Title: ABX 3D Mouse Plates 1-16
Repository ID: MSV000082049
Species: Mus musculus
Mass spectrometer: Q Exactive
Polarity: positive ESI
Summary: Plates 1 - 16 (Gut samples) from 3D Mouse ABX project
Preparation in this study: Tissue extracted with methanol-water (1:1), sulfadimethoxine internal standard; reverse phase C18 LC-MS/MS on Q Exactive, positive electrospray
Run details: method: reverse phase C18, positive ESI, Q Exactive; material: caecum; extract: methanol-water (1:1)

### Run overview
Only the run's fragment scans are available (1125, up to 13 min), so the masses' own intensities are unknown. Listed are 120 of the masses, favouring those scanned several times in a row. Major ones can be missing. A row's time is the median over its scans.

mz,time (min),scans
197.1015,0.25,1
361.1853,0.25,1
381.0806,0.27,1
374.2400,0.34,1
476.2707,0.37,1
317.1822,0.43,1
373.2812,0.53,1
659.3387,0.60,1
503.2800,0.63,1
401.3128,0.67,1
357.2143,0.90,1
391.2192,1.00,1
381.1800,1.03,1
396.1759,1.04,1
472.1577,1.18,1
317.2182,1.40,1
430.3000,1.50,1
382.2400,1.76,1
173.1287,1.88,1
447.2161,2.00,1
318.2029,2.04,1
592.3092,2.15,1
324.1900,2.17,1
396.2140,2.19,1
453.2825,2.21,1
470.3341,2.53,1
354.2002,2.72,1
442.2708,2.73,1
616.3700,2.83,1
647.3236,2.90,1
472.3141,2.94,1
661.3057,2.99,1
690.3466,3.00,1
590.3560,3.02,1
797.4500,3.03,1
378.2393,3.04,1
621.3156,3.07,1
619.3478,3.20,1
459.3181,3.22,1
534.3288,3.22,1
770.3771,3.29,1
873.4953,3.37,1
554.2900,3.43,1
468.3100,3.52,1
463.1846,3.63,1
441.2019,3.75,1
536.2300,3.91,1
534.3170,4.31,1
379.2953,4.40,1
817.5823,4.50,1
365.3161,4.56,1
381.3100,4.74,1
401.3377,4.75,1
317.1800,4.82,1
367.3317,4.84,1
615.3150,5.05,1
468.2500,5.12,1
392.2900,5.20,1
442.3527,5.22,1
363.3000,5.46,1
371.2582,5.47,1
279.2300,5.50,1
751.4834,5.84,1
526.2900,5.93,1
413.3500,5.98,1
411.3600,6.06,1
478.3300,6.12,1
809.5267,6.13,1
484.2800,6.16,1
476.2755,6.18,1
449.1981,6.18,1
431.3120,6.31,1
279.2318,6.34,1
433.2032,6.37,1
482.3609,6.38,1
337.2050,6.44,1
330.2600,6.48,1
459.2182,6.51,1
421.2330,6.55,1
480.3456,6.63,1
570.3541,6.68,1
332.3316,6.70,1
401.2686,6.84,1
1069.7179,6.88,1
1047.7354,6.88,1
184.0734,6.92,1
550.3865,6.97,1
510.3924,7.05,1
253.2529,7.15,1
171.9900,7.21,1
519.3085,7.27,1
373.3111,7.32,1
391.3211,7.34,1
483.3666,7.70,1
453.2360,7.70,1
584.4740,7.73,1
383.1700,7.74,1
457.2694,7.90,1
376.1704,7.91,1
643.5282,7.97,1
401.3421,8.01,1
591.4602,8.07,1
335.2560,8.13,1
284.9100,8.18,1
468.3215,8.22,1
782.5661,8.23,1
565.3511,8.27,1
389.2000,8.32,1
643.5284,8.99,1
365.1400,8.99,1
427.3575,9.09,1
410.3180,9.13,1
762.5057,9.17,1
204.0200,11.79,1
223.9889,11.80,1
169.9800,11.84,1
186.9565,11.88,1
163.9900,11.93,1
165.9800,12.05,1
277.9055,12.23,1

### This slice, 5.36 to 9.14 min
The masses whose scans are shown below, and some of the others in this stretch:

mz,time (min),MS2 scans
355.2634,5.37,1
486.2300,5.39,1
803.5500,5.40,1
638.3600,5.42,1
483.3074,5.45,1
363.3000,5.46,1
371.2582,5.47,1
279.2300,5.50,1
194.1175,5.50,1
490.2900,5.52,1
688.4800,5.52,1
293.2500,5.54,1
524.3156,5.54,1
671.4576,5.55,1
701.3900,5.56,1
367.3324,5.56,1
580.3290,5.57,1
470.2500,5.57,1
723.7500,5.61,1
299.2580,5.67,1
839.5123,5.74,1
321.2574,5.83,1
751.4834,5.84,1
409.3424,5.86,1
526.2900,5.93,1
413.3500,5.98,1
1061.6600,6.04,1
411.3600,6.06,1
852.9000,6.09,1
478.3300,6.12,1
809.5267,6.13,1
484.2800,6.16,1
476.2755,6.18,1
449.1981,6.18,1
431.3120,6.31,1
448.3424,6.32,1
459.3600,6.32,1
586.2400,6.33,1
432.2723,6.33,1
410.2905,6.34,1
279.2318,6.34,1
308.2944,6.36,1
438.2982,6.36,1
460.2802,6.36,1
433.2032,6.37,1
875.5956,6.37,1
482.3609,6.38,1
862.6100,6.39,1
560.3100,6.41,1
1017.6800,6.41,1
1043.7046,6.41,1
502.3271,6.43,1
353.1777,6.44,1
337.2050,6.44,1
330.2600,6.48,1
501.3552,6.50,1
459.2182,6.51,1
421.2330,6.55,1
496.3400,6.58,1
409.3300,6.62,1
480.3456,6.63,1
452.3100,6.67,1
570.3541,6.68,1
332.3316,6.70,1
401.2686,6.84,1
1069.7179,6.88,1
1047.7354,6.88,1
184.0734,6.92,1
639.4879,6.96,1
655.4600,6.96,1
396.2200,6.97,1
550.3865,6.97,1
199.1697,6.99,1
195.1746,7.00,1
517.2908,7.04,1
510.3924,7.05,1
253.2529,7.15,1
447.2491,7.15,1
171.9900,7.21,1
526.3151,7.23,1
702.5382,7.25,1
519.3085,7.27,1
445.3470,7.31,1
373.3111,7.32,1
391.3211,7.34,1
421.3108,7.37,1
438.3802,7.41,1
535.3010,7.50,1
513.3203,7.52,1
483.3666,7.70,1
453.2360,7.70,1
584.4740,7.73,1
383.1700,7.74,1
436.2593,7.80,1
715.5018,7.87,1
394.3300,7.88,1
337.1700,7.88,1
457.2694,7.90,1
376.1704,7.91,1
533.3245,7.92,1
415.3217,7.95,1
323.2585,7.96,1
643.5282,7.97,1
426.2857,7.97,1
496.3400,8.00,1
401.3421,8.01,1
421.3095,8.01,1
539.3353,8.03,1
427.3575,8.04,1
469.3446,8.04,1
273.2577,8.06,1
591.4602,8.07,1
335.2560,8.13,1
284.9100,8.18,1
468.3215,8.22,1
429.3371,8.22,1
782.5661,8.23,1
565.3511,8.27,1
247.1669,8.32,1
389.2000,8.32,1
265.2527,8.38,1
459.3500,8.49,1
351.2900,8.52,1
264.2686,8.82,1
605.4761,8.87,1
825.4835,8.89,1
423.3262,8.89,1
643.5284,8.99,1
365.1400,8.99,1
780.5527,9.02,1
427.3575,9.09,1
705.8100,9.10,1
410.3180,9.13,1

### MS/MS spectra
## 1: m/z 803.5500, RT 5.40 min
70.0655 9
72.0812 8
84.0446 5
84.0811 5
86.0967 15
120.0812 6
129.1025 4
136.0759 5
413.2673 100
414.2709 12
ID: Fragments with one fitting formula: 120.0812 C8H10N+, 86.0967 C5H12N+, 84.0811 C5H10N+, 84.0446 C4H6NO+, 72.0812 C4H10N+, 70.0655 C4H8N+. Commonly read as 86.0967 (leucine or isoleucine immonium), though other structures fit.

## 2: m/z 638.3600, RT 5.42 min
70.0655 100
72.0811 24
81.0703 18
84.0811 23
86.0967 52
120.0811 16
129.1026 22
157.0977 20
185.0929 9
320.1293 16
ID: Fragments with one fitting formula: 157.0977 C7H13N2O2+, 129.1026 C6H13N2O+, 120.0811 C8H10N+, 86.0967 C5H12N+, 84.0811 C5H10N+, 81.0703 C6H9+, 72.0811 C4H10N+, 70.0655 C4H8N+. Commonly read as 120.0811 (phenylalanine immonium), 86.0967 (leucine or isoleucine immonium), 84.0811 (lysine or pipecolate immonium), though other structures fit. Formula candidates: C39H48N3O5+ 0.10.

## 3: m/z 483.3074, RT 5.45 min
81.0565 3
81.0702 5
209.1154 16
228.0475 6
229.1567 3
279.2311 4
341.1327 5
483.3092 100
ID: Ion C28H44NaO5+, likely [M+Na]+ of C28H44O5; structure open. This scan alone may not settle the call.
Peaks: 483.3092 = precursor; 279.2311 = C16H32NaO2+; 229.1567 = C14H22NaO+; 209.1154 = C10H18NaO3+; 81.0702 = C6H9+

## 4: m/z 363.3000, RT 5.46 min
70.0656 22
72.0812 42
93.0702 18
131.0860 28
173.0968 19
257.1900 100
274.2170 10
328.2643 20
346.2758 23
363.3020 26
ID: Tentative composition C22H39N2O2+.
Peaks: 363.3020 = precursor; 346.2758 = C22H36NO2+ (NH3 lost); 328.2643 = C22H34NO+ (H2O + NH3 lost); 274.2170 = C18H28NO+ (C4H11NO lost); 173.0968 = C12H13O+; 131.0860 = C10H11+; 93.0702 = C7H9+; 72.0812 = C4H10N+; 70.0656 = C4H8N+

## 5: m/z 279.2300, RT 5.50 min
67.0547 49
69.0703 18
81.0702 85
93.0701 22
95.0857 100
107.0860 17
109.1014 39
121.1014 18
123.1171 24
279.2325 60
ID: Fragments with one fitting formula: 69.0703 C5H9+, 67.0547 C5H7+. Formula candidates: C16H32NaO2+ 0.13.

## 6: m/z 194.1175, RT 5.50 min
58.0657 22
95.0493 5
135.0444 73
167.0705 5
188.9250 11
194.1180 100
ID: Tentatively (4-carboxyphenyl)methyl-trimethylazanium, C[N+](C)(C)Cc1ccc(C(=O)O)cc1 (C11H16NO2, [M]+).
Structure candidates for C11H16NO2 [M]+, most likely first: (4-carboxyphenyl)methyl-trimethylazanium, C[N+](C)(C)Cc1ccc(C(=O)O)cc1 56%; (3-carboxyphenyl)methyl-trimethylazanium, C[N+](C)(C)Cc1cccc(C(=O)O)c1 6%; something else 38%
Peaks: 194.1180 = precursor; 135.0444 = C8H7O2+ (C3H9N lost); 95.0493 = C6H7O+ (C5H9NO lost); 58.0657 = C3H8N+

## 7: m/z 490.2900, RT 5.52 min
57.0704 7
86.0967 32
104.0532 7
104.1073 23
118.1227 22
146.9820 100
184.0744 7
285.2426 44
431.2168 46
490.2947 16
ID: Tentatively the lipid LPC 14:0 (C22H46NO7P, [M+Na]+).
Peaks: 490.2947 = precursor; 431.2168 = C19H37NaO7P+ (C3H9N lost); 285.2426 = C17H33O3+; 146.9820 = C2H5NaO4P+; 118.1227 = C6H16NO+; 104.1073 = C5H14NO+; 86.0967 = C5H12N+; 57.0704 = C4H9+

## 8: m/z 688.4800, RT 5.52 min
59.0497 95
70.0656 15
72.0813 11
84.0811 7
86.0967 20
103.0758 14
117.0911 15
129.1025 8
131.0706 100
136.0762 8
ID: Formula candidates: C40H66NO8+ 0.78. If right, neutral C40H65NO8, [M+H]+. If C40H66NO8+: peaks explained: 136.0762 C8H10NO+, 131.0706 C6H11O3+, 117.0911 C6H13O2+, 103.0758 C5H11O2+, 86.0967 C5H12N+, 84.0811 C5H10N+, 72.0813 C4H10N+, 70.0656 C4H8N+, 59.0497 C3H7O+.

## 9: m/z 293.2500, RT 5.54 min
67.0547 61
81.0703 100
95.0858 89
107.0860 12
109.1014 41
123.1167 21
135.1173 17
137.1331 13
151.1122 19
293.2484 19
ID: Ion C19H33O2+, likely [M+H]+ of C19H32O2; structure open.
Peaks: 293.2484 = precursor; 151.1122 = C10H15O+; 137.1331 = C10H17+; 135.1173 = C10H15+; 123.1167 = C9H15+; 109.1014 = C8H13+; 107.0860 = C8H11+; 95.0858 = C7H11+; 81.0703 = C6H9+; 67.0547 = C5H7+

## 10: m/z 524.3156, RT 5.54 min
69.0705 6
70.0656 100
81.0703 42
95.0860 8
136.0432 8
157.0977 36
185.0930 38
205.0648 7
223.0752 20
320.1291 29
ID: Ion C27H46N3O5S+, likely [M+H]+ of C27H45N3O5S; structure open.
Peaks: 320.1291 = C12H22N3O5S+; 185.0930 = C8H13N2O3+; 157.0977 = C7H13N2O2+; 136.0432 = C4H10NO2S+; 95.0860 = C7H11+; 81.0703 = C6H9+; 70.0656 = C4H8N+; 69.0705 = C5H9+

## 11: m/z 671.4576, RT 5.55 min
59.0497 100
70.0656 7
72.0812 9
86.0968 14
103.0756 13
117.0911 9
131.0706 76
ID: Fragments with one fitting formula: 131.0706 C6H11O3+, 117.0911 C6H13O2+, 103.0756 C5H11O2+, 86.0968 C5H12N+, 72.0812 C4H10N+, 70.0656 C4H8N+, 59.0497 C3H7O+.

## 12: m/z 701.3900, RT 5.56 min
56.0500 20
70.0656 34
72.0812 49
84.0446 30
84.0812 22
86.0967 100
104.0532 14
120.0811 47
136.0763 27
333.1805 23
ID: Fragments with one fitting formula: 136.0763 C8H10NO+, 120.0811 C8H10N+, 86.0967 C5H12N+, 84.0812 C5H10N+, 84.0446 C4H6NO+, 72.0812 C4H10N+, 70.0656 C4H8N+, 56.0500 C3H6N+. Commonly read as 136.0763 (tyrosine immonium), 120.0811 (phenylalanine immonium), 86.0967 (leucine or isoleucine immonium), though other structures fit. Formula candidates: C41H54FN4O3S+ 0.28.

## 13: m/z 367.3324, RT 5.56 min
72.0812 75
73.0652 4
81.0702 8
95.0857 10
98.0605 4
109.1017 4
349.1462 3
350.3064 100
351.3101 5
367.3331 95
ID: Tentatively the lipid FA 18:2;O amide of putrescine (C22H42N2O2, [M+H]+).
Peaks: 367.3331 = precursor; 350.3064 = C22H40NO2+ (NH3 lost); 109.1017 = C8H13+; 98.0605 = C5H8NO+; 95.0857 = C7H11+; 81.0702 = C6H9+; 72.0812 = C4H10N+

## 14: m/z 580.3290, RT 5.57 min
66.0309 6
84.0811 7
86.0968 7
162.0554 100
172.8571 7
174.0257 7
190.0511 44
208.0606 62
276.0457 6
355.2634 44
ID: Fragments with one fitting formula: 86.0968 C5H12N+, 84.0811 C5H10N+. Formula candidates: C34H46NO7+ 0.11.

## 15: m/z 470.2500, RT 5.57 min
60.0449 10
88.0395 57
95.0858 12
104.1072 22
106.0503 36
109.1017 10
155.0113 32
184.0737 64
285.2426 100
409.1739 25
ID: Tentatively the lipid LPS 14:0 (C20H40NO9P, [M+H]+).
Peaks: 285.2426 = C17H33O3+; 184.0737 = C5H15NO4P+; 155.0113 = C3H8O5P+; 109.1017 = C8H13+; 106.0503 = C3H8NO3+; 104.1072 = C5H14NO+; 95.0858 = C7H11+; 88.0395 = C3H6NO2+; 60.0449 = C2H6NO+

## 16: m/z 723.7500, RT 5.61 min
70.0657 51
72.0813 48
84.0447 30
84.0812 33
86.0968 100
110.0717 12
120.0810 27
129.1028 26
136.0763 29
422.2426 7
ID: Fragments with one fitting formula: 136.0763 C8H10NO+, 129.1028 C6H13N2O+, 120.0810 C8H10N+, 110.0717 C5H8N3+, 86.0968 C5H12N+, 84.0812 C5H10N+, 84.0447 C4H6NO+, 72.0813 C4H10N+, 70.0657 C4H8N+. Commonly read as 136.0763 (tyrosine immonium), 120.0810 (phenylalanine immonium), 86.0968 (leucine or isoleucine immonium), though other structures fit. Formula candidates: C50H95N2+ 0.35.

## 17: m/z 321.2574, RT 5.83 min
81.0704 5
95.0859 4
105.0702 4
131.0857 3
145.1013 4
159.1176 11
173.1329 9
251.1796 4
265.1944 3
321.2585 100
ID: Composition C24H33+; not identified further.
Peaks: 321.2585 = precursor; 251.1796 = C19H23+ (C5H10 lost); 173.1329 = C13H17+; 159.1176 = C12H15+; 145.1013 = C11H13+; 131.0857 = C10H11+; 105.0702 = C8H9+; 95.0859 = C7H11+; 81.0704 = C6H9+

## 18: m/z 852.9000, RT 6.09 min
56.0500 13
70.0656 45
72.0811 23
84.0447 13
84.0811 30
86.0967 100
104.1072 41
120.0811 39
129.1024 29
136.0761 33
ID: Fragments with one fitting formula: 136.0761 C8H10NO+, 129.1024 C6H13N2O+, 120.0811 C8H10N+, 104.1072 C5H14NO+, 86.0967 C5H12N+, 84.0811 C5H10N+, 84.0447 C4H6NO+, 72.0811 C4H10N+, 70.0656 C4H8N+, 56.0500 C3H6N+. Commonly read as 136.0761 (tyrosine immonium), 120.0811 (phenylalanine immonium), 104.1072 (choline), though other structures fit.

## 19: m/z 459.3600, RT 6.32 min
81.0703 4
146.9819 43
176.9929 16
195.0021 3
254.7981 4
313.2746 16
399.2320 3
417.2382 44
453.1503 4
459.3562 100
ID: Fragments with one fitting formula: 81.0703 C6H9+.

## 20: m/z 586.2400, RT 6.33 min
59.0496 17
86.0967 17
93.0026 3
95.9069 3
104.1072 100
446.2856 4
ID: Fragments with one fitting formula: 104.1072 C5H14NO+, 86.0967 C5H12N+, 59.0496 C3H7O+. Commonly read as 104.1072 (choline), 86.0967 (leucine or isoleucine immonium), though other structures fit.

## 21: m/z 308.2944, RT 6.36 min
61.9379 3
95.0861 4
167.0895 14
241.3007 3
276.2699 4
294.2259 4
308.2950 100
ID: Tentative composition C20H38NO+. This scan alone may not settle the call.

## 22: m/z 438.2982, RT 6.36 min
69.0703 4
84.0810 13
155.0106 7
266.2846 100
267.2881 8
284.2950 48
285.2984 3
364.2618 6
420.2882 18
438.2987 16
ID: Lipid LPE O-16:1 (C21H44NO6P, [M+H]+), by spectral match. Double-bond position and branching are not determined.
Peaks: 438.2987 = precursor; 420.2882 = C21H43NO5P+ (H2O lost); 364.2618 = C18H39NO4P+ (C3H6O2 lost); 284.2950 = C18H38NO+; 266.2846 = C18H36N+; 155.0106 = C3H8O5P+; 84.0810 = C5H10N+

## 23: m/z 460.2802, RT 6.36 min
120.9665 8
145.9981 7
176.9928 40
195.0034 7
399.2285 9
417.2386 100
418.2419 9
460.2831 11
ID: Comes out with scan 22, and the two masses fit one molecule, C21H44NO6P, as [M+H]+ there and [M+Na]+ here. Tentatively the lipid LPE O-16:1 (C21H44NO6P, [M+Na]+).
Peaks: 460.2831 = precursor; 417.2386 = C19H39NaO6P+ (C2H5N lost); 399.2285 = C19H37NaO5P+ (C2H7NO lost); 195.0034 = C3H9NaO6P+; 176.9928 = C3H7NaO5P+; 145.9981 = C2H6NNaO3P+

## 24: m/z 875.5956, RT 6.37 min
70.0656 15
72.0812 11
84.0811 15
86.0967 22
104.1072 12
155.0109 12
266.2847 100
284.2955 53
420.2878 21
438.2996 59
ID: Possibly a dimer of the ion at 438.2996. Fragments with one fitting formula: 104.1072 C5H14NO+, 86.0967 C5H12N+, 84.0811 C5H10N+, 72.0812 C4H10N+, 70.0656 C4H8N+. Commonly read as 86.0967 (leucine or isoleucine immonium), 84.0811 (lysine or pipecolate immonium), 70.0656 (proline immonium), though other structures fit.

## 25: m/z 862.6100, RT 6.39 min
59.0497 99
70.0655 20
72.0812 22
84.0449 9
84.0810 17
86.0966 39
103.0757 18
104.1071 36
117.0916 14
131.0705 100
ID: Fragments with one fitting formula: 131.0705 C6H11O3+, 117.0916 C6H13O2+, 104.1071 C5H14NO+, 103.0757 C5H11O2+, 86.0966 C5H12N+, 84.0810 C5H10N+, 84.0449 C4H6NO+, 72.0812 C4H10N+, 70.0655 C4H8N+, 59.0497 C3H7O+. Commonly read as 104.1071 (choline), 86.0966 (leucine or isoleucine immonium), 84.0810 (lysine or pipecolate immonium), though other structures fit.

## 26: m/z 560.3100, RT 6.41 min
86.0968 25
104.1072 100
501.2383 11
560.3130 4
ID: Probably LPC 18:1, C26H52NO7P, as [M+K]+.
Peaks: 560.3130 = precursor; 501.2383 = C23H43KO7P+ (C3H9N lost); 104.1072 = C5H14NO+; 86.0968 = C5H12N+

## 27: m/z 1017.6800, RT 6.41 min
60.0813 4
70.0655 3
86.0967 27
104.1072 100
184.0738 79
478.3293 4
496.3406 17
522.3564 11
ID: Fragments with one fitting formula: 104.1072 C5H14NO+, 86.0967 C5H12N+. Commonly read as 104.1072 (choline), though other structures fit.

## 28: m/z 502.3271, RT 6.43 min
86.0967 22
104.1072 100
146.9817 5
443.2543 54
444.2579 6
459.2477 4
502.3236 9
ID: Ion C24H50NNaO6P+, likely [M+Na]+ of C24H50NO6P; structure open.
Peaks: 502.3236 = precursor; 443.2543 = C21H41NaO6P+ (C3H9N lost); 146.9817 = C2H5NaO4P+; 104.1072 = C5H14NO+; 86.0967 = C5H12N+

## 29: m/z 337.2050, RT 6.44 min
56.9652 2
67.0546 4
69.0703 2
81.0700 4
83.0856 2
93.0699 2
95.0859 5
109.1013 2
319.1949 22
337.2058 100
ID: Losses from the precursor: H2O to 319.1949. Fragments with one fitting formula: 109.1013 C8H13+, 95.0859 C7H11+, 93.0699 C7H9+, 83.0856 C6H11+, 81.0700 C6H9+, 69.0703 C5H9+, 67.0546 C5H7+. Formula candidates: C16H33O5S+ 0.20.

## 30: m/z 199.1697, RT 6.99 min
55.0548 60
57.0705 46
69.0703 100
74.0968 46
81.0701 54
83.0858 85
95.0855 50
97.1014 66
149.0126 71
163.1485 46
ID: Composition C12H23O2+; not identified further.
Peaks: 163.1485 = C12H19+ (2 H2O lost); 97.1014 = C7H13+; 95.0855 = C7H11+; 83.0858 = C6H11+; 81.0701 = C6H9+; 69.0703 = C5H9+; 57.0705 = C4H9+; 55.0548 = C4H7+

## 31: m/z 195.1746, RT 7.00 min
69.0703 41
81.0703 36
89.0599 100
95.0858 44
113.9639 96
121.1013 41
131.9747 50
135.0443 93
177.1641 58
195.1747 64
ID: Composition C13H23O+; not identified further.

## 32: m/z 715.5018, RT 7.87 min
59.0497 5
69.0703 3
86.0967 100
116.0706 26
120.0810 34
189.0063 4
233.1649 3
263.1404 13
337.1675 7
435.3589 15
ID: Ion C40H67N4O7+, likely [M+H]+ of C40H66N4O7; structure open. Class: Polypeptides.
Peaks: 435.3589 = C26H47N2O3+; 337.1675 = C19H21N4O2+; 263.1404 = C14H19N2O3+; 120.0810 = C8H10N+; 116.0706 = C5H10NO2+; 86.0967 = C5H12N+; 59.0497 = C3H7O+

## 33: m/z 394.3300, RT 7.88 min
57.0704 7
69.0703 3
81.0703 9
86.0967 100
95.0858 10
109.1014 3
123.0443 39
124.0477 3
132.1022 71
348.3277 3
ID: FA 18:2 amide of leucine, C24H43NO3, [M+H]+ (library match).
Peaks: 348.3277 = C23H42NO+ (CH2O2 lost); 132.1022 = C6H14NO2+; 123.0443 = C7H7O2+; 109.1014 = C8H13+; 95.0858 = C7H11+; 86.0967 = C5H12N+; 81.0703 = C6H9+; 69.0703 = C5H9+; 57.0704 = C4H9+

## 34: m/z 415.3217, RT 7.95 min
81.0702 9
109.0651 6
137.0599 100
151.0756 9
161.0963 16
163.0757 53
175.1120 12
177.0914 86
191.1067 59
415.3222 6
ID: Composition C27H43O3+; not identified further.
Structure candidates, most likely first: Cc1cc(O)cc2c1OC(C)(CCCC(C)CCCC(C)CCCC(C)C(=O)O)CC2 as [M+H-H2O]+ 24%; CC(C)=CCC(=O)C(C)CCCC(C)CCCC1(C)CCc2cc(O)cc(C)c2O1 as [M+H]+ (in silico) 4%; something else 72%
Peaks: 415.3222 = precursor; 191.1067 = C12H15O2+; 177.0914 = C11H13O2+; 175.1120 = C12H15O+; 163.0757 = C10H11O2+; 161.0963 = C11H13O+; 151.0756 = C9H11O2+; 137.0599 = C8H9O2+; 109.0651 = C7H9O+; 81.0702 = C6H9+

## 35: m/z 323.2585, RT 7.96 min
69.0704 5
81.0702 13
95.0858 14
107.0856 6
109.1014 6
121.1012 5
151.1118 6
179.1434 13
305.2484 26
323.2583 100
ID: Ion C20H35O3+, likely [M+H]+ of C20H34O3; structure open.
Structure candidates for C20H34O3 [M+H]+, most likely first: CCCc1oc(CCCCCCCCCCC(=O)O)c(C)c1C 19%; CCCCCc1oc(CCCCCCCCC(=O)O)c(C)c1C 10%; something else 71%
Peaks: 323.2583 = precursor; 305.2484 = C20H33O2+ (H2O lost); 179.1434 = C12H19O+; 151.1118 = C10H15O+; 121.1012 = C9H13+; 109.1014 = C8H13+; 107.0856 = C8H11+; 95.0858 = C7H11+; 81.0702 = C6H9+; 69.0704 = C5H9+

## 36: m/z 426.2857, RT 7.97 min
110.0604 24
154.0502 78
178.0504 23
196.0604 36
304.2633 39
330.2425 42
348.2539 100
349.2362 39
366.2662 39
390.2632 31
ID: Composition C23H40NO6+; not identified further.
Peaks: 390.2632 = C23H36NO4+ (2 H2O lost); 366.2662 = C21H36NO4+ (C2H4O2 lost); 348.2539 = C21H34NO3+ (C2H6O3 lost); 330.2425 = C21H32NO2+; 304.2633 = C20H34NO+; 196.0604 = C9H10NO4+; 178.0504 = C9H8NO3+; 154.0502 = C7H8NO3+; 110.0604 = C6H8NO+

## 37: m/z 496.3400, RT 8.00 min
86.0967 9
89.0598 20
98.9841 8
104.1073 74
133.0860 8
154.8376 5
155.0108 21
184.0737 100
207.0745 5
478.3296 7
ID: LPC 16:0, C24H50NO7P, [M+H]+; lysophosphatidylcholine by its class-specific fragments. The spectrum gives chain length, not branching or attachment site.
Peaks: 478.3296 = C24H49NO6P+ (H2O lost); 184.0737 = C5H15NO4P+; 155.0108 = C3H8O5P+; 104.1073 = C5H14NO+; 98.9841 = H4O4P+; 86.0967 = C5H12N+

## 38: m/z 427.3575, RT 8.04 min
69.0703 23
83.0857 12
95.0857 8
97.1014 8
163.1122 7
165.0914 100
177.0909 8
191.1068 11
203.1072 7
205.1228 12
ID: Composition C29H47O2+; not identified further. Class: Prenol lipids.
Peaks: 205.1228 = C13H17O2+; 203.1072 = C13H15O2+; 191.1068 = C12H15O2+; 177.0909 = C11H13O2+; 165.0914 = C10H13O2+; 163.1122 = C11H15O+; 97.1014 = C7H13+; 95.0857 = C7H11+; 83.0857 = C6H11+; 69.0703 = C5H9+

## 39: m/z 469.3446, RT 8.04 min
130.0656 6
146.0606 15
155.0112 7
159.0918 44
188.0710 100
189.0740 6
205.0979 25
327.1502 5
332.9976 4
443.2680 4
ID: Ion C29H45N2O3+, likely [M+H]+ of C29H44N2O3; structure open.
Peaks: 205.0979 = C11H13N2O2+; 188.0710 = C11H10NO2+; 159.0918 = C10H11N2+; 146.0606 = C9H8NO+; 130.0656 = C9H8N+

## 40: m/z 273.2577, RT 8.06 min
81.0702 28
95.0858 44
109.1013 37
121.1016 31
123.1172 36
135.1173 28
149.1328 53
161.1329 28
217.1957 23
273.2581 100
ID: Composition C20H33+; not identified further.
Peaks: 273.2581 = precursor; 217.1957 = C16H25+ (C4H8 lost); 161.1329 = C12H17+; 149.1328 = C11H17+; 135.1173 = C10H15+; 123.1172 = C9H15+; 121.1016 = C9H13+; 109.1013 = C8H13+; 95.0858 = C7H11+; 81.0702 = C6H9+

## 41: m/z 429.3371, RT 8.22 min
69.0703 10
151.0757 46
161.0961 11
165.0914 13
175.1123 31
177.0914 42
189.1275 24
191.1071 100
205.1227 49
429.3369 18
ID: Composition C28H45O3+; not identified further.
Peaks: 429.3369 = precursor; 205.1227 = C13H17O2+; 191.1071 = C12H15O2+; 189.1275 = C13H17O+; 177.0914 = C11H13O2+; 175.1123 = C12H15O+; 165.0914 = C10H13O2+; 161.0961 = C11H13O+; 151.0757 = C9H11O2+; 69.0703 = C5H9+

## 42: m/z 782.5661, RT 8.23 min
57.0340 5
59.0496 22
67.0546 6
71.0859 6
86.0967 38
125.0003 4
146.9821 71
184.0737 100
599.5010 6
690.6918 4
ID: Composition C42H82NNaO8P+; not identified further. Class: Glycerophospholipids.
Peaks: 599.5010 = C37H68NaO4+; 146.9821 = C2H5NaO4P+; 86.0967 = C5H12N+; 71.0859 = C5H11+; 67.0546 = C5H7+; 59.0496 = C3H7O+; 57.0340 = C3H5O+

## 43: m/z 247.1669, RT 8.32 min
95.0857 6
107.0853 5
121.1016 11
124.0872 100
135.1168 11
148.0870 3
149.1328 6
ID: Composition C12H19N6+; not identified further.
Peaks: 124.0872 = C6H10N3+; 107.0853 = C8H11+; 95.0857 = C7H11+

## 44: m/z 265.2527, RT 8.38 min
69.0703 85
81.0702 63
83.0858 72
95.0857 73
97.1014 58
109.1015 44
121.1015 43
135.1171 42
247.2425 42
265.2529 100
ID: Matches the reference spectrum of FA 18:1: C18H34O2, ion [M+H-H2O]+.
Peaks: 265.2529 = precursor; 247.2425 = C18H31+ (H2O lost); 135.1171 = C10H15+; 121.1015 = C9H13+; 109.1015 = C8H13+; 97.1014 = C7H13+; 95.0857 = C7H11+; 83.0858 = C6H11+; 81.0702 = C6H9+; 69.0703 = C5H9+

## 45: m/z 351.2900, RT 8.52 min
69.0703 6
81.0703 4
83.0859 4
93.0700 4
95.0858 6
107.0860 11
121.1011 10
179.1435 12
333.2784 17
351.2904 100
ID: Composition C22H39O3+; not identified further.
Peaks: 351.2904 = precursor; 333.2784 = C22H37O2+ (H2O lost); 179.1435 = C12H19O+; 121.1011 = C9H13+; 107.0860 = C8H11+; 95.0858 = C7H11+; 93.0700 = C7H9+; 83.0859 = C6H11+; 81.0703 = C6H9+; 69.0703 = C5H9+

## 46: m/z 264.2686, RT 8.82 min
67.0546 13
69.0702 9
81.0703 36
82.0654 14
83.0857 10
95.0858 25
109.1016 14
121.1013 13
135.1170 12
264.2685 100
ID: Composition C18H34N+; not identified further.
Peaks: 264.2685 = precursor; 135.1170 = C10H15+; 121.1013 = C9H13+; 109.1016 = C8H13+; 95.0858 = C7H11+; 83.0857 = C6H11+; 82.0654 = C5H8N+; 81.0703 = C6H9+; 69.0702 = C5H9+; 67.0546 = C5H7+

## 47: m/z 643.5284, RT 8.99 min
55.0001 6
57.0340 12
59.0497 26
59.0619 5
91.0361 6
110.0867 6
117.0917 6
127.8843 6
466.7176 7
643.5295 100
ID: Fragments with one fitting formula: 117.0917 C6H13O2+, 59.0497 C3H7O+, 57.0340 C3H5O+. Formula candidates: C41H71O5+ 0.15.

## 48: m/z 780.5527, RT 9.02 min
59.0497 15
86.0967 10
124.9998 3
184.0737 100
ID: Lipid: PC 36:5 (C44H78NO8P, [M+H]+).
Peaks: 184.0737 = C5H15NO4P+; 86.0967 = C5H12N+; 59.0497 = C3H7O+

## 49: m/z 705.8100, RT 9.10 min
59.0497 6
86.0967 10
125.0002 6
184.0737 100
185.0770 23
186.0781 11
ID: Fragments with one fitting formula: 86.0967 C5H12N+, 59.0497 C3H7O+.

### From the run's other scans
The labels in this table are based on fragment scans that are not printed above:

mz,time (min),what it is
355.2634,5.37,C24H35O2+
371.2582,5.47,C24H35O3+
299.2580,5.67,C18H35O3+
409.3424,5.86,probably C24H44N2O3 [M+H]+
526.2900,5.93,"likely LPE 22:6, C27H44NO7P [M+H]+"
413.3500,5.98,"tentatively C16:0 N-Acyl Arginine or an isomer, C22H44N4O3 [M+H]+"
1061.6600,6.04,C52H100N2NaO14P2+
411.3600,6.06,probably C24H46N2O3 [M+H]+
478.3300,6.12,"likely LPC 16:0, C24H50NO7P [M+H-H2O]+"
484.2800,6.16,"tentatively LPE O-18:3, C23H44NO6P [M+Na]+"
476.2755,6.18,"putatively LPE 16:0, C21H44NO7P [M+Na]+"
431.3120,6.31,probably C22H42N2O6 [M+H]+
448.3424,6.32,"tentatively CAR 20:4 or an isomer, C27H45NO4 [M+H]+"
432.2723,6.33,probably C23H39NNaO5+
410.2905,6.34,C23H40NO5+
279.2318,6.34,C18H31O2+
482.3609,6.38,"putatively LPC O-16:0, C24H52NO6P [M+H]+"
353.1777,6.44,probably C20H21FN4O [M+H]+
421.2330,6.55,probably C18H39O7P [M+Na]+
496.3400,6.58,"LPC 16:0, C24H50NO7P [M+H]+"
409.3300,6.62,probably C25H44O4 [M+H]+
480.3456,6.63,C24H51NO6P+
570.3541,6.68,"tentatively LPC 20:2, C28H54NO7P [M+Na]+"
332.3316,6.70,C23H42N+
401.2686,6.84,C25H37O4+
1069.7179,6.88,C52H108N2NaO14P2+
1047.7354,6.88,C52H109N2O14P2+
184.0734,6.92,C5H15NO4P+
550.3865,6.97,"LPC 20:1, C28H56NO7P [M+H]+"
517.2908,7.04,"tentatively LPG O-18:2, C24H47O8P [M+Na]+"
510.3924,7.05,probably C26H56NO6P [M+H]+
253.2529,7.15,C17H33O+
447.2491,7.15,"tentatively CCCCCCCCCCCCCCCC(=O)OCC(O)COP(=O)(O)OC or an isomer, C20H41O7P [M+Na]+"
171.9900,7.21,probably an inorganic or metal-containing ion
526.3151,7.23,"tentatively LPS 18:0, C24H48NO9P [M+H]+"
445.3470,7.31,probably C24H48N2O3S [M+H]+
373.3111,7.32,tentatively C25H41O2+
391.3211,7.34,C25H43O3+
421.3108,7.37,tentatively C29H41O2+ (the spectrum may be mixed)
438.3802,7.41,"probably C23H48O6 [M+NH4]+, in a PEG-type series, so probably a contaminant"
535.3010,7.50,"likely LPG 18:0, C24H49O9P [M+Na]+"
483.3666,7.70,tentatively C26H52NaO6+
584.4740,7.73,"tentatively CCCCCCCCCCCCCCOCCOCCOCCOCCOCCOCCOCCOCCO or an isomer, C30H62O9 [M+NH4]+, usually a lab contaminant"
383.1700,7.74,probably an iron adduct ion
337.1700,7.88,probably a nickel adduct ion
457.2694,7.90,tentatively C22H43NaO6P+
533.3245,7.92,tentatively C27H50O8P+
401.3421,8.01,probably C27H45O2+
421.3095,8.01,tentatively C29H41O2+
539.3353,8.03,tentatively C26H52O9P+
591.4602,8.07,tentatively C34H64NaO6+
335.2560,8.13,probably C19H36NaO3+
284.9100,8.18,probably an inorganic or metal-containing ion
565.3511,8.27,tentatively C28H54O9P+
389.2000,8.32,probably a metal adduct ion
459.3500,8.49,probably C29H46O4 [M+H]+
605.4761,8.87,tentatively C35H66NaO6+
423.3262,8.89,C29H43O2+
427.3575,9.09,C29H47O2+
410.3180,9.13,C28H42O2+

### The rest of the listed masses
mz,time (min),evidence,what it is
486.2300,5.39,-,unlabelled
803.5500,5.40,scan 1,unlabelled
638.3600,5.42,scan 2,unlabelled
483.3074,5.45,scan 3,probably C28H44O5 [M+Na]+
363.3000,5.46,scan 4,tentatively C22H39N2O2+
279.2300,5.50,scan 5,unlabelled
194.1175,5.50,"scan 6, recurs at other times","tentatively (4-carboxyphenyl)methyl-trimethylazanium, C11H16NO2 [M]+, usually a lab contaminant (perhaps background, or a peak's tail)"
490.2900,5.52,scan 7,"tentatively LPC 14:0, C22H46NO7P [M+Na]+"
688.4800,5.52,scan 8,unlabelled
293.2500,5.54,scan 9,probably C19H32O2 [M+H]+
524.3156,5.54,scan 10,probably C27H45N3O5S [M+H]+
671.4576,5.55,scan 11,unlabelled
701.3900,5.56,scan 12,unlabelled
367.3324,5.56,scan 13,"tentatively FA 18:2;O amide of putrescine, C22H42N2O2 [M+H]+"
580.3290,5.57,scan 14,unlabelled
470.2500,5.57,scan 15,"tentatively LPS 14:0, C20H40NO9P [M+H]+"
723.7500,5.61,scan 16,unlabelled
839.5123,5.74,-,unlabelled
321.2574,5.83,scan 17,C24H33+
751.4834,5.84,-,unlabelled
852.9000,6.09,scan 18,unlabelled
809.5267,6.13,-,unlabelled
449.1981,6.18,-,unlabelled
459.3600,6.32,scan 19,unlabelled
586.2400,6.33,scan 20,unlabelled
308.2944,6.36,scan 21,tentatively C20H38NO+
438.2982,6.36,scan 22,"putatively LPE O-16:1, C21H44NO6P [M+H]+"
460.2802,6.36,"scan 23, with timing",probably [M+Na]+ of the molecule that gives 438.2982 (putatively LPE O-16:1)
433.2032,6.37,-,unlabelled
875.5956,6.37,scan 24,unlabelled
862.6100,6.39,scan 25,unlabelled
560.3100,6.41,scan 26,"likely LPC 18:1, C26H52NO7P [M+K]+"
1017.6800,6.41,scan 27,unlabelled
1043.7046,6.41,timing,probably [2M+H]+ of the molecule that gives 560.3100 (likely LPC 18:1)
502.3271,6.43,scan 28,probably C24H50NO6P [M+Na]+
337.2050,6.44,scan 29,unlabelled
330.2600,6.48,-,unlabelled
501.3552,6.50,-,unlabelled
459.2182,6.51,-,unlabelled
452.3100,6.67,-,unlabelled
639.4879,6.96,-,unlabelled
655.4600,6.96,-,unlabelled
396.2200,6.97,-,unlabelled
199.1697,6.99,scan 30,C12H23O2+
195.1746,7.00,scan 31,probably C13H23O+
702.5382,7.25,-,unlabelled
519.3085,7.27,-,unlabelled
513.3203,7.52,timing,probably [M+H]+ of the molecule that gives 535.3010 (likely LPG 18:0)
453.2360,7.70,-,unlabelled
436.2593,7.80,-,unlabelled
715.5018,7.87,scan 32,probably C40H66N4O7 [M+H]+
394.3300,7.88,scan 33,"putatively FA 18:2 amide of leucine, C24H43NO3 [M+H]+"
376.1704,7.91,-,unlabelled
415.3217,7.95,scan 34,C27H43O3+
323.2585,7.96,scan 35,probably C20H34O3 [M+H]+
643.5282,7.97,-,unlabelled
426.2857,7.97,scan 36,C23H40NO6+
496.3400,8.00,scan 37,"LPC 16:0, C24H50NO7P [M+H]+"
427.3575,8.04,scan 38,C29H47O2+
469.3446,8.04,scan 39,probably C29H44N2O3 [M+H]+
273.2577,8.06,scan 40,C20H33+
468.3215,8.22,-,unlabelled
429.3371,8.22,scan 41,C28H45O3+
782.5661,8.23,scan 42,C42H82NNaO8P+
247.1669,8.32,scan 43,C12H19N6+
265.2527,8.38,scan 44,"putatively FA 18:1, C18H34O2 [M+H-H2O]+"
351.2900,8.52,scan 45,C22H39O3+
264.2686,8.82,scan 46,C18H34N+
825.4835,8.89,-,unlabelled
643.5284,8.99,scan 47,unlabelled
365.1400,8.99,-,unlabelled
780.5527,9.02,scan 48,"PC 36:5, C44H78NO8P [M+H]+"
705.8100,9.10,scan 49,unlabelled

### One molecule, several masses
- At 6.36 min, 2 masses probably come from one molecule, putatively LPE O-16:1 (C21H44NO6P): 438.2982 [M+H]+ and 460.2802 [M+Na]+.
- At 6.41 min, 2 masses probably come from one molecule, likely LPC 18:1 (C26H52NO7P): 560.3100 [M+K]+ and 1043.7046 [2M+H]+.
- At 7.50 min, 2 masses probably come from one molecule, likely LPG 18:0 (C24H49O9P): 535.3010 [M+Na]+ and 513.3203 [M+H]+.